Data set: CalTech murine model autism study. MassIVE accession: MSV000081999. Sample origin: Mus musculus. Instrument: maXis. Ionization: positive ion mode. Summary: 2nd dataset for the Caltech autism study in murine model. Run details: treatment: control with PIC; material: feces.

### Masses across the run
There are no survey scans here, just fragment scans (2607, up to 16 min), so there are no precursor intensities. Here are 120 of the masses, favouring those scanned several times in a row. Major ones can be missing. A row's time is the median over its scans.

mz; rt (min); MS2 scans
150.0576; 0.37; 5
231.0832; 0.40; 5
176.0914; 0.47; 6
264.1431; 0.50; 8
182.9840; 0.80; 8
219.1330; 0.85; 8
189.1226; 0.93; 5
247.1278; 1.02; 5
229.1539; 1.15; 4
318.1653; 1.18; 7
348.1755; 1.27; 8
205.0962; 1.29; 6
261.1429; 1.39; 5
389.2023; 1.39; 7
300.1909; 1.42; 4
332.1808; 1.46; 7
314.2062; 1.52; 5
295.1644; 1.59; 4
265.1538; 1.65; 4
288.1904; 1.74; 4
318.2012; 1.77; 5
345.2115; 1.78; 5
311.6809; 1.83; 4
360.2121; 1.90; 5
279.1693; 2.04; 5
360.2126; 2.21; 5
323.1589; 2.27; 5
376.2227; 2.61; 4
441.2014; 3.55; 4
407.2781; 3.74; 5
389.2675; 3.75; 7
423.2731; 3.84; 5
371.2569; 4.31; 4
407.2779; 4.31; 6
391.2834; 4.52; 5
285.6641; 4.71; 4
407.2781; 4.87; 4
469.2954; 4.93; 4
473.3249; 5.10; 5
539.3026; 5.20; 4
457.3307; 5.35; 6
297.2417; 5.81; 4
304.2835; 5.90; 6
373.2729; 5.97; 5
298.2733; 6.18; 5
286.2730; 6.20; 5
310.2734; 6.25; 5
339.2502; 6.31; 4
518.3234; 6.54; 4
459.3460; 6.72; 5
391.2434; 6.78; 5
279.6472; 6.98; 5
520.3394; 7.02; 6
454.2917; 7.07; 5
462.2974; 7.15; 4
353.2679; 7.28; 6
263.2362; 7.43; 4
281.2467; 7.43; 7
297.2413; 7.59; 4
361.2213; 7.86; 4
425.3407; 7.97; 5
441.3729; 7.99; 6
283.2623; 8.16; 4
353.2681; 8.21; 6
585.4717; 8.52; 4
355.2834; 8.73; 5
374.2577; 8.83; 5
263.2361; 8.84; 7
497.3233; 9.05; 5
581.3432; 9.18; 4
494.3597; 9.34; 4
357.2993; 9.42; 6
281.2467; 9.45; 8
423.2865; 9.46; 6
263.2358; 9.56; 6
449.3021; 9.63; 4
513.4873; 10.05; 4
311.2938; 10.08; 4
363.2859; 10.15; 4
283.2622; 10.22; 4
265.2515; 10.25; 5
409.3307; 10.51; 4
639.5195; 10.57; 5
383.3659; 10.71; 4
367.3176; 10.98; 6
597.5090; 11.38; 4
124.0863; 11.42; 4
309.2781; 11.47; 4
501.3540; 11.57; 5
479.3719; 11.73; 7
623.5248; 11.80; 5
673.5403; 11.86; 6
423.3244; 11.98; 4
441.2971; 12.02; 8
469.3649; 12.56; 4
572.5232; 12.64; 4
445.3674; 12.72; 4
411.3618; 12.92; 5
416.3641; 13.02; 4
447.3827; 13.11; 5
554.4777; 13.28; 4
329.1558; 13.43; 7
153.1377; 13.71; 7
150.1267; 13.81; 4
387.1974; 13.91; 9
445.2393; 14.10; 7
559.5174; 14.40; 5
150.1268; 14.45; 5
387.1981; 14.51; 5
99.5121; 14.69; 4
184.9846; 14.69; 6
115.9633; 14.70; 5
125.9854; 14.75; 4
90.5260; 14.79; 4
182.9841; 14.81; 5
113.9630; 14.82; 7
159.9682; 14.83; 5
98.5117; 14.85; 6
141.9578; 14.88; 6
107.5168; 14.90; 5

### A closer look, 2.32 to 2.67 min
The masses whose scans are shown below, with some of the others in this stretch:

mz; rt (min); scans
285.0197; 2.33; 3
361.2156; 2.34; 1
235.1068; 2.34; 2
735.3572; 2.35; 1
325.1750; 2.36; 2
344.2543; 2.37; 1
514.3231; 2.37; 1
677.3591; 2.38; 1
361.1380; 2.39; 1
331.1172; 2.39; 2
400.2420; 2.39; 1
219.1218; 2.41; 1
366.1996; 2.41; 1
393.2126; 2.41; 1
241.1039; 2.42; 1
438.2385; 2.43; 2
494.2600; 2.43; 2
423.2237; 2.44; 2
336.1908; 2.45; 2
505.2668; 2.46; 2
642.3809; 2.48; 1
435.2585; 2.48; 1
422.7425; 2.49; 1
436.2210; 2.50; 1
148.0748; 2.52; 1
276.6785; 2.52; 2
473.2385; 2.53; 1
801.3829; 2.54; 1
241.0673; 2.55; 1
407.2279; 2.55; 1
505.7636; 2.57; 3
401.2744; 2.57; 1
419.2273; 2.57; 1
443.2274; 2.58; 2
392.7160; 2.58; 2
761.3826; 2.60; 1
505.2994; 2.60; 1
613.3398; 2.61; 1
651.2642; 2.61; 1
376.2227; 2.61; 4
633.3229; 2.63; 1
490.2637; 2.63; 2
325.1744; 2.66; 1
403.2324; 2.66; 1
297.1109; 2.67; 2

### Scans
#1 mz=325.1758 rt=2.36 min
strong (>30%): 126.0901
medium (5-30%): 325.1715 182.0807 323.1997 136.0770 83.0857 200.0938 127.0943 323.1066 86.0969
Ion formula probably C16H25N2O5+. This spectrum alone may not be enough to confirm it.
Assigned peaks: 83.0857 C6H11+; 86.0969 C5H12N+; 126.0901 C7H12NO+ (C9H13NO4 lost); 182.0807 C9H12NO3+ (C7H13NO2 lost); 325.1715 precursor

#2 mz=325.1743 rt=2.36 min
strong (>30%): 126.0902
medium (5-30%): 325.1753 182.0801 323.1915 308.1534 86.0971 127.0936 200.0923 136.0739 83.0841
Ion formula probably C16H25N2O5+. This spectrum alone may not be enough to confirm it.
Assigned peaks: 126.0902 C7H12NO+ (C9H13NO4 lost); 182.0801 C9H12NO3+ (C7H13NO2 lost); 325.1753 precursor

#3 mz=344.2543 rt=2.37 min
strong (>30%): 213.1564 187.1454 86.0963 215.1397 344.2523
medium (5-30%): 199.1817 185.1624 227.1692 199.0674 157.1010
Composition C17H34N3O4+; not identified further. This scan alone may not settle the call.

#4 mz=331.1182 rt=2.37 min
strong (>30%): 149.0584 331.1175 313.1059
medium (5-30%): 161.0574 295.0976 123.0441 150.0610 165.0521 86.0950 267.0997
Tentative formulas, best first: C19H15N4O2+, score 0.53. Top candidate: [M+H]+ of C19H14N4O2. Assuming C19H15N4O2+: assigned ions: 313.1059 C19H13N4O+, 295.0976 C19H11N4+, 149.0584 C9H9O2+, 123.0441 C7H7O2+. Neutral losses: 2 H2O to 295.0976.

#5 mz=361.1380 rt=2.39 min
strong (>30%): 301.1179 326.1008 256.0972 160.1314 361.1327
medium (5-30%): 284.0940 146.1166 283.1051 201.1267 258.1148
Ion formula probably C18H21N2O6+. This scan alone may not settle the call.

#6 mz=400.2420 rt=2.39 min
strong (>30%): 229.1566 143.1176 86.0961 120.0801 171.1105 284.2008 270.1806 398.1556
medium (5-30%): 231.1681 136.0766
Fragments with one fitting formula: 143.1176 C7H15N2O+, 120.0801 C8H10N+, 86.0961 C5H12N+.

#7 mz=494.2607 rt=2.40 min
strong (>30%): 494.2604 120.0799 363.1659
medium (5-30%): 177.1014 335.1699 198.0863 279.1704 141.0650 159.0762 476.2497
Ion C23H36N5O7+, likely [M+H]+ of C23H35N5O7; structure open.
Assigned peaks: 120.0799 C8H10N+; 141.0650 C6H9N2O2+; 159.0762 C6H11N2O3+; 177.1014 C10H13N2O+; 198.0863 C8H12N3O3+; 279.1704 C18H21N3+•; 335.1699 C16H23N4O4+ (C7H13NO3 lost); 476.2497 C23H34N5O6+ (H2O lost); 494.2604 precursor

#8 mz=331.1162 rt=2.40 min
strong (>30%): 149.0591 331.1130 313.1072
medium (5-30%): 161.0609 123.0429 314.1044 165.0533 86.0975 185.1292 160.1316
Tentative formulas, best first: C10H25N2O6P2+, score 0.13.

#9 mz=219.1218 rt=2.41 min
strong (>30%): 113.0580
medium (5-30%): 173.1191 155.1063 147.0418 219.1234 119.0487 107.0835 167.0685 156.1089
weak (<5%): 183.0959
Ion formula probably C10H19O5+. This spectrum alone may not be enough to confirm it. Some main peaks are unassigned, so the spectrum may be mixed.

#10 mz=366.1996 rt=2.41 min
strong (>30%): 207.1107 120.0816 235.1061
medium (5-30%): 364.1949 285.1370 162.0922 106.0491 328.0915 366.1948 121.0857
Ion formula probably C18H28N3O5+. This scan alone may not settle the call.

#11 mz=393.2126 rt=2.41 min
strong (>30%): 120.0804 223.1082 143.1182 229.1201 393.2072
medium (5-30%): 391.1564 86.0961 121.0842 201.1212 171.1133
Ion formula probably C19H29N4O5+.

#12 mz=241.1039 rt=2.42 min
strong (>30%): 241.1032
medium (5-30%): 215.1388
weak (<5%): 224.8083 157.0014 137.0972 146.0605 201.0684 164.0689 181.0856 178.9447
Composition C10H18NaO5+; not identified further. This ion alone may not settle the call.

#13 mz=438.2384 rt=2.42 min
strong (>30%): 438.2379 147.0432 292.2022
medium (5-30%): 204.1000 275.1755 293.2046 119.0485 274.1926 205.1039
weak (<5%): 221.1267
Tentative: Dicoumaroyl Spermidine (C25H31N3O4, [M+H]+), c1cc(C=CC(=O)NCCCNCCCCNC(=O)C=Cc2ccc(O)cc2)ccc1O, or a close isomer.
Assigned peaks: 119.0485 C8H7O+; 147.0432 C9H7O2+; 204.1000 C12H14NO2+; 221.1267 C12H17N2O2+; 274.1926 C18H26O2+•; 292.2022 C18H28O3+•; 438.2379 precursor

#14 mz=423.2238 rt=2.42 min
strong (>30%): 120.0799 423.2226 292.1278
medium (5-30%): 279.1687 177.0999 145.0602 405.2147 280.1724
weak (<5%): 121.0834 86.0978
Tentative formulas, best first: C21H27N8O2+, score 0.09. Fragments with one fitting formula: 145.0602 C5H9N2O3+, 120.0799 C8H10N+.

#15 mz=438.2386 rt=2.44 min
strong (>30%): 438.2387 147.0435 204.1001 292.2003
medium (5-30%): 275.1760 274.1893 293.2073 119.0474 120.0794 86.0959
Level 3: C25H31N3O4 | [M+H]+ | Dicoumaroyl Spermidine or isomer | O=C(C=Cc1ccc(O)cc1)NCCCCNCCCNC(=O)C=Cc1ccc(O)cc1.
Assigned peaks: 147.0435 C9H7O2+; 204.1001 C12H14NO2+; 274.1893 C16H24N3O+ (C9H8O3 lost); 292.2003 C16H26N3O2+ (C9H6O2 lost); 438.2387 precursor

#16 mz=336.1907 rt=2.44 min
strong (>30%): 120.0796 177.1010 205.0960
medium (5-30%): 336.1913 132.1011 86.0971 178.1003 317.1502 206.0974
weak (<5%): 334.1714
Ion C17H26N3O4+, likely [M+H]+ of C17H25N3O4; structure open.
Possible structures for C17H25N3O4 [M+H]+ (probability): Gly-Phe-Leu, CC(C)CC(NC(=O)C(Cc1ccccc1)NC(=O)CN)C(=O)O 0.19; Gly-Phe-Ile, CCC(C)C(NC(=O)C(Cc1ccccc1)NC(=O)CN)C(=O)O 0.09; other 0.72
Assigned peaks: 120.0796 C8H10N+; 132.1011 C6H14NO2+; 177.1010 C10H13N2O+ (C7H13NO3 lost); 205.0960 C11H13N2O2+ (C6H13NO2 lost); 336.1913 precursor

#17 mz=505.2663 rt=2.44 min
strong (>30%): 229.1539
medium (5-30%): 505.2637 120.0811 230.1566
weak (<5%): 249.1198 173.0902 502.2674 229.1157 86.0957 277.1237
Ion C25H37N4O7+, likely [M+H]+ of C25H36N4O7; structure open.
Possible structures for C25H36N4O7 [M+H]+ (probability): CCC(C)C(NC(=O)C1CCCN1C(=O)C(Cc1ccccc1)NC(=O)C(N)CCC(=O)O)C(=O)O (in silico) 0.05; CCC(C)C(NC(=O)C1CCCN1C(=O)C(CCC(=O)O)NC(=O)C(N)Cc1ccccc1)C(=O)O (in silico) 0.04; CC(C)CC(NC(=O)C1CCCN1C(=O)C(CCC(=O)O)NC(=O)C(N)Cc1ccccc1)C(=O)O (in silico) 0.03; CC(C)CC(NC(=O)C1CCCN1C(=O)C(Cc1ccccc1)NC(=O)C(N)CCC(=O)O)C(=O)O (in silico) 0.03; other 0.85
Assigned peaks: 120.0811 C8H10N+; 173.0902 C7H13N2O3+; 229.1539 C11H21N2O3+; 505.2637 precursor

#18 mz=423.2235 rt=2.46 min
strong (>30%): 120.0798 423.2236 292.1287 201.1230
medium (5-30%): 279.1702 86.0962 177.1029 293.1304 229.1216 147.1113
Fragments with one fitting formula: 147.1113 C6H15N2O2+, 120.0798 C8H10N+, 86.0962 C5H12N+.

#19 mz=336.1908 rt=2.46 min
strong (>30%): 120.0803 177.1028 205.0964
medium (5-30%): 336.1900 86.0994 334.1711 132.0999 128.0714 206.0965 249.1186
Ion C17H26N3O4+, likely [M+H]+ of C17H25N3O4; structure open. This scan alone may not settle the call.
Possible structures for C17H25N3O4 [M+H]+ (probability): Gly-Leu-Phe, CC(C)CC(NC(=O)CN)C(=O)NC(Cc1ccccc1)C(=O)O 0.15; Gly-Ile-Phe, CCC(C)C(NC(=O)CN)C(=O)NC(Cc1ccccc1)C(=O)O 0.05; Leu-Gly-Phe, CC(C)CC(N)C(=O)NCC(=O)NC(Cc1ccccc1)C(=O)O 0.04; other 0.76
Assigned peaks: 120.0803 C8H10N+; 205.0964 C11H13N2O2+ (C6H13NO2 lost); 336.1900 precursor

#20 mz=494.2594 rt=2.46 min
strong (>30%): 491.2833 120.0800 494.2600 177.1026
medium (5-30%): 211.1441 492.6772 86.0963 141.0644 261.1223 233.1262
Ion C23H36N5O7+, likely [M+H]+ of C23H35N5O7; structure open. This scan alone may not settle the call.
Assigned peaks: 86.0963 C5H12N+; 120.0800 C8H10N+; 141.0644 C6H9N2O2+; 261.1223 C14H17N2O3+; 494.2600 precursor

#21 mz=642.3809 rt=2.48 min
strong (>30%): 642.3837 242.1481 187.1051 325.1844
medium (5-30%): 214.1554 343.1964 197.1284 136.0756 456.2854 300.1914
Fragments with one fitting formula: 136.0756 C8H10NO+.

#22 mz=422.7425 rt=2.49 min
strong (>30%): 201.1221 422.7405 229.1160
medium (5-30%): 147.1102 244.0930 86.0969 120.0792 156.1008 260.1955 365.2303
No confident match or formula.

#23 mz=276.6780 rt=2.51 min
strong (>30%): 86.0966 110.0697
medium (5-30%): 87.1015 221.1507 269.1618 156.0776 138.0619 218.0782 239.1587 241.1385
No confident match or formula.

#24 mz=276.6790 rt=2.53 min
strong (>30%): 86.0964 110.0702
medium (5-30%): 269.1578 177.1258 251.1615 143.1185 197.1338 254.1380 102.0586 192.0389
Unknown.

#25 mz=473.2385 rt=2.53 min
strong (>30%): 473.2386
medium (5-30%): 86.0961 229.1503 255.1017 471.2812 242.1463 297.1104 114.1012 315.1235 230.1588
Ion formula probably C24H33N4O6+. This spectrum alone may not be enough to confirm it.

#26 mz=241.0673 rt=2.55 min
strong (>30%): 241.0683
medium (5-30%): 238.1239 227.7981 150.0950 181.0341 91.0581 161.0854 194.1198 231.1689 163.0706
Ion formula probably C9H14NaO6+. This scan alone may not settle the call.

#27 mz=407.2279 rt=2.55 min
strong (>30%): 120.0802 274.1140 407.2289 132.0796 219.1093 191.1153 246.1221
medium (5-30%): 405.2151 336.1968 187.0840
Fragments with one fitting formula: 132.0796 C9H10N+, 120.0802 C8H10N+.

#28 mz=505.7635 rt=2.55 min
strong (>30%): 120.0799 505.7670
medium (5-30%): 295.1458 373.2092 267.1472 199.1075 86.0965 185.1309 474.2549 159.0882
Fragments with one fitting formula: 120.0799 C8H10N+, 86.0965 C5H12N+.

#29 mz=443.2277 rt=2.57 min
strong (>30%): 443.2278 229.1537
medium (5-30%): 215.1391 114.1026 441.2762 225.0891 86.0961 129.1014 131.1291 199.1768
Fragments with one fitting formula: 131.1291 C5H15N4+, 86.0961 C5H12N+.

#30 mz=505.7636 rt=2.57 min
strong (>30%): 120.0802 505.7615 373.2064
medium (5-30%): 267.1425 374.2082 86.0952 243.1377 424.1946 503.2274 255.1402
Fragments with one fitting formula: 120.0802 C8H10N+, 86.0952 C5H12N+.

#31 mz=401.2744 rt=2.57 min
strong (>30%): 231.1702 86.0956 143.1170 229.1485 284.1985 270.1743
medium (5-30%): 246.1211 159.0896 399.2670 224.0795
Ion formula probably C19H37N4O5+.

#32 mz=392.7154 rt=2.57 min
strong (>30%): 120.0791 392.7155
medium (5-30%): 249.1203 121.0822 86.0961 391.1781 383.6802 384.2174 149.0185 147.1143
Fragments with one fitting formula: 86.0961 C5H12N+.

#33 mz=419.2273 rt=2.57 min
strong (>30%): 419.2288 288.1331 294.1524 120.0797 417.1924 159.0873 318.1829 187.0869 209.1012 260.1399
Fragments with one fitting formula: 120.0797 C8H10N+.

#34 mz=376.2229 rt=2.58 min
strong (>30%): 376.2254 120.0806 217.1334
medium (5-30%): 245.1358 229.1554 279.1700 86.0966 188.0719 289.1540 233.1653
Fragments with one fitting formula: 120.0806 C8H10N+, 86.0966 C5H12N+.

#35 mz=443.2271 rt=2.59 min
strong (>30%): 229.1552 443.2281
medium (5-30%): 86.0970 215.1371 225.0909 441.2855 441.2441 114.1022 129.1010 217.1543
Unknown.

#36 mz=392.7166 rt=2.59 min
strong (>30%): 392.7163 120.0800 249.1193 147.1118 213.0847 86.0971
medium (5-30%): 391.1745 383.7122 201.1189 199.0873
Fragments with one fitting formula: 147.1118 C6H15N2O2+, 120.0800 C8H10N+.

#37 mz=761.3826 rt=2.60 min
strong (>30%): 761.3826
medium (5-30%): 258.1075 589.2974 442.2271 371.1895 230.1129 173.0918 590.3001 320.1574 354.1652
Ion C35H53N8O11+, likely [M+H]+ of C35H52N8O11; structure open.
Assigned peaks: 173.0918 C7H13N2O3+; 761.3826 precursor

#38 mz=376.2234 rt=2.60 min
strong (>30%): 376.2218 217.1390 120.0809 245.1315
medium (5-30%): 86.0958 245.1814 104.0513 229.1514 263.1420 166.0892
Ion formula probably C20H30N3O4+. This scan alone may not settle the call.

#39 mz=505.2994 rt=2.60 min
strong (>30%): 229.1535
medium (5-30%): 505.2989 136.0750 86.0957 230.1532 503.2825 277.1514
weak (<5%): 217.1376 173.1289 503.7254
Ion formula probably C26H41N4O6+.
Possible structures for C26H40N4O6 [M+H]+ (probability): CCC(C)C(NC(=O)C1CCCN1C(=O)C(NC(=O)C(N)Cc1ccc(O)cc1)C(C)CC)C(=O)O 0.17; other 0.83
Assigned peaks: 86.0957 C5H12N+; 136.0750 C8H10NO+; 229.1535 C11H21N2O3+; 230.1532 C15H20NO+; 505.2989 precursor

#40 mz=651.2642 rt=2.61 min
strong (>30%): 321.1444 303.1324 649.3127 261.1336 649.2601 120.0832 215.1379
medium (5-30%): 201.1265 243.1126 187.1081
Not annotated.

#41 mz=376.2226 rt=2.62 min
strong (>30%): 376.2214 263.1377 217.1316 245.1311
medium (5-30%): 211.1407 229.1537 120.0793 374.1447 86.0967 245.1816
Ion formula probably C20H30N3O4+.

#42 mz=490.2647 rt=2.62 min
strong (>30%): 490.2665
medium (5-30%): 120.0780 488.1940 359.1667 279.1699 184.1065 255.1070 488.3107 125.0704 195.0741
Ion formula probably C24H36N5O6+.
Assigned peaks: 125.0704 C6H9N2O+; 184.1065 C8H14N3O2+; 195.0741 C7H9N5O2+•; 255.1070 C10H15N4O4+; 279.1699 C15H23N2O3+; 490.2665 precursor

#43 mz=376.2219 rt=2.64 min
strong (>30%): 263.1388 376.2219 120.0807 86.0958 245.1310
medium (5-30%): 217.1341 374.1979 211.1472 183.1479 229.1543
Ion formula probably C20H30N3O4+.
Possible structures for C20H29N3O4 [M+H]+ (probability): Leu-Pro-Phe, CC(C)CC(N)C(=O)N1CCCC1C(=O)NC(Cc1ccccc1)C(=O)O 0.14; Ile-Pro-Phe, CCC(C)C(N)C(=O)N1CCCC1C(=O)NC(Cc1ccccc1)C(=O)O 0.07; Phe-Pro-Ile, CCC(C)C(NC(=O)C1CCCN1C(=O)C(N)Cc1ccccc1)C(=O)O 0.07; CC(C)CC(N)C(=O)N1CCC(C(=O)NC(C(=O)O)c2ccccc2)CC1 0.07; Ile-Phe-Pro, CCC(C)C(N)C(=O)NC(Cc1ccccc1)C(=O)N1CCCC1C(=O)O 0.04; other 0.61
Assigned peaks: 86.0958 C5H12N+; 120.0807 C8H10N+; 183.1479 C10H19N2O+ (C10H11NO3 lost); 211.1472 C16H19+ (C4H11N3O4 lost); 229.1543 C11H21N2O3+ (C9H9NO lost); 245.1310 C19H17+; 263.1388 C14H19N2O3+ (C6H11NO lost); 376.2219 precursor

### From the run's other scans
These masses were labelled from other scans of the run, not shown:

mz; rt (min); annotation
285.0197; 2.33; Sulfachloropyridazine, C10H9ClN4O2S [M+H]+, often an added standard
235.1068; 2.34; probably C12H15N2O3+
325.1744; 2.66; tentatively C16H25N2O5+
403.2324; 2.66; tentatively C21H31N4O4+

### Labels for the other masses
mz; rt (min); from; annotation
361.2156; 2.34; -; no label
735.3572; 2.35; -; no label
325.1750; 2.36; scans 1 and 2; tentatively C16H25N2O5+
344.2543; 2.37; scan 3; probably C17H34N3O4+
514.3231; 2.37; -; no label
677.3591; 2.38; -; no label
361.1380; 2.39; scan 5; tentatively C18H21N2O6+
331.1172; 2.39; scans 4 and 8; no label
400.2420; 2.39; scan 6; no label
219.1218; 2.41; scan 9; tentatively C10H19O5+ (the spectrum may be mixed)
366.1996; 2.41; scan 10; tentatively C18H28N3O5+
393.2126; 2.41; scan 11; tentatively C19H29N4O5+
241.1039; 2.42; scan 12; probably C10H18NaO5+
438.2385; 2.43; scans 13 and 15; tentatively Dicoumaroyl Spermidine or an isomer, C25H31N3O4 [M+H]+
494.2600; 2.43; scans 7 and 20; probably C23H35N5O7 [M+H]+
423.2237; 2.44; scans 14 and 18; no label
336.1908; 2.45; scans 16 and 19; probably C17H25N3O4 [M+H]+
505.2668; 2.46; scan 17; probably C25H36N4O7 [M+H]+
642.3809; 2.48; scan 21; no label
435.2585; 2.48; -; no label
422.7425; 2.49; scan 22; no label
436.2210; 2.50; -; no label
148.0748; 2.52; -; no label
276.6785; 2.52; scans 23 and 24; no label
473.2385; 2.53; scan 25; tentatively C24H33N4O6+
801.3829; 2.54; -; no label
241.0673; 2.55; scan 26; tentatively C9H14NaO6+
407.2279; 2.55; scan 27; no label
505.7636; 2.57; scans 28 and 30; no label
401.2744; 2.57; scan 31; tentatively C19H37N4O5+
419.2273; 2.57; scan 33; no label
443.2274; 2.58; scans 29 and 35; no label
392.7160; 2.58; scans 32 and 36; no label
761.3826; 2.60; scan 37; probably C35H52N8O11 [M+H]+
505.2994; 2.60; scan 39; tentatively C26H41N4O6+
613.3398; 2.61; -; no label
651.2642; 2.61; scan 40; no label
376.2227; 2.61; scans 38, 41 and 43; tentatively C20H30N3O4+
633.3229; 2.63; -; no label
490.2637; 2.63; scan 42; tentatively C24H36N5O6+
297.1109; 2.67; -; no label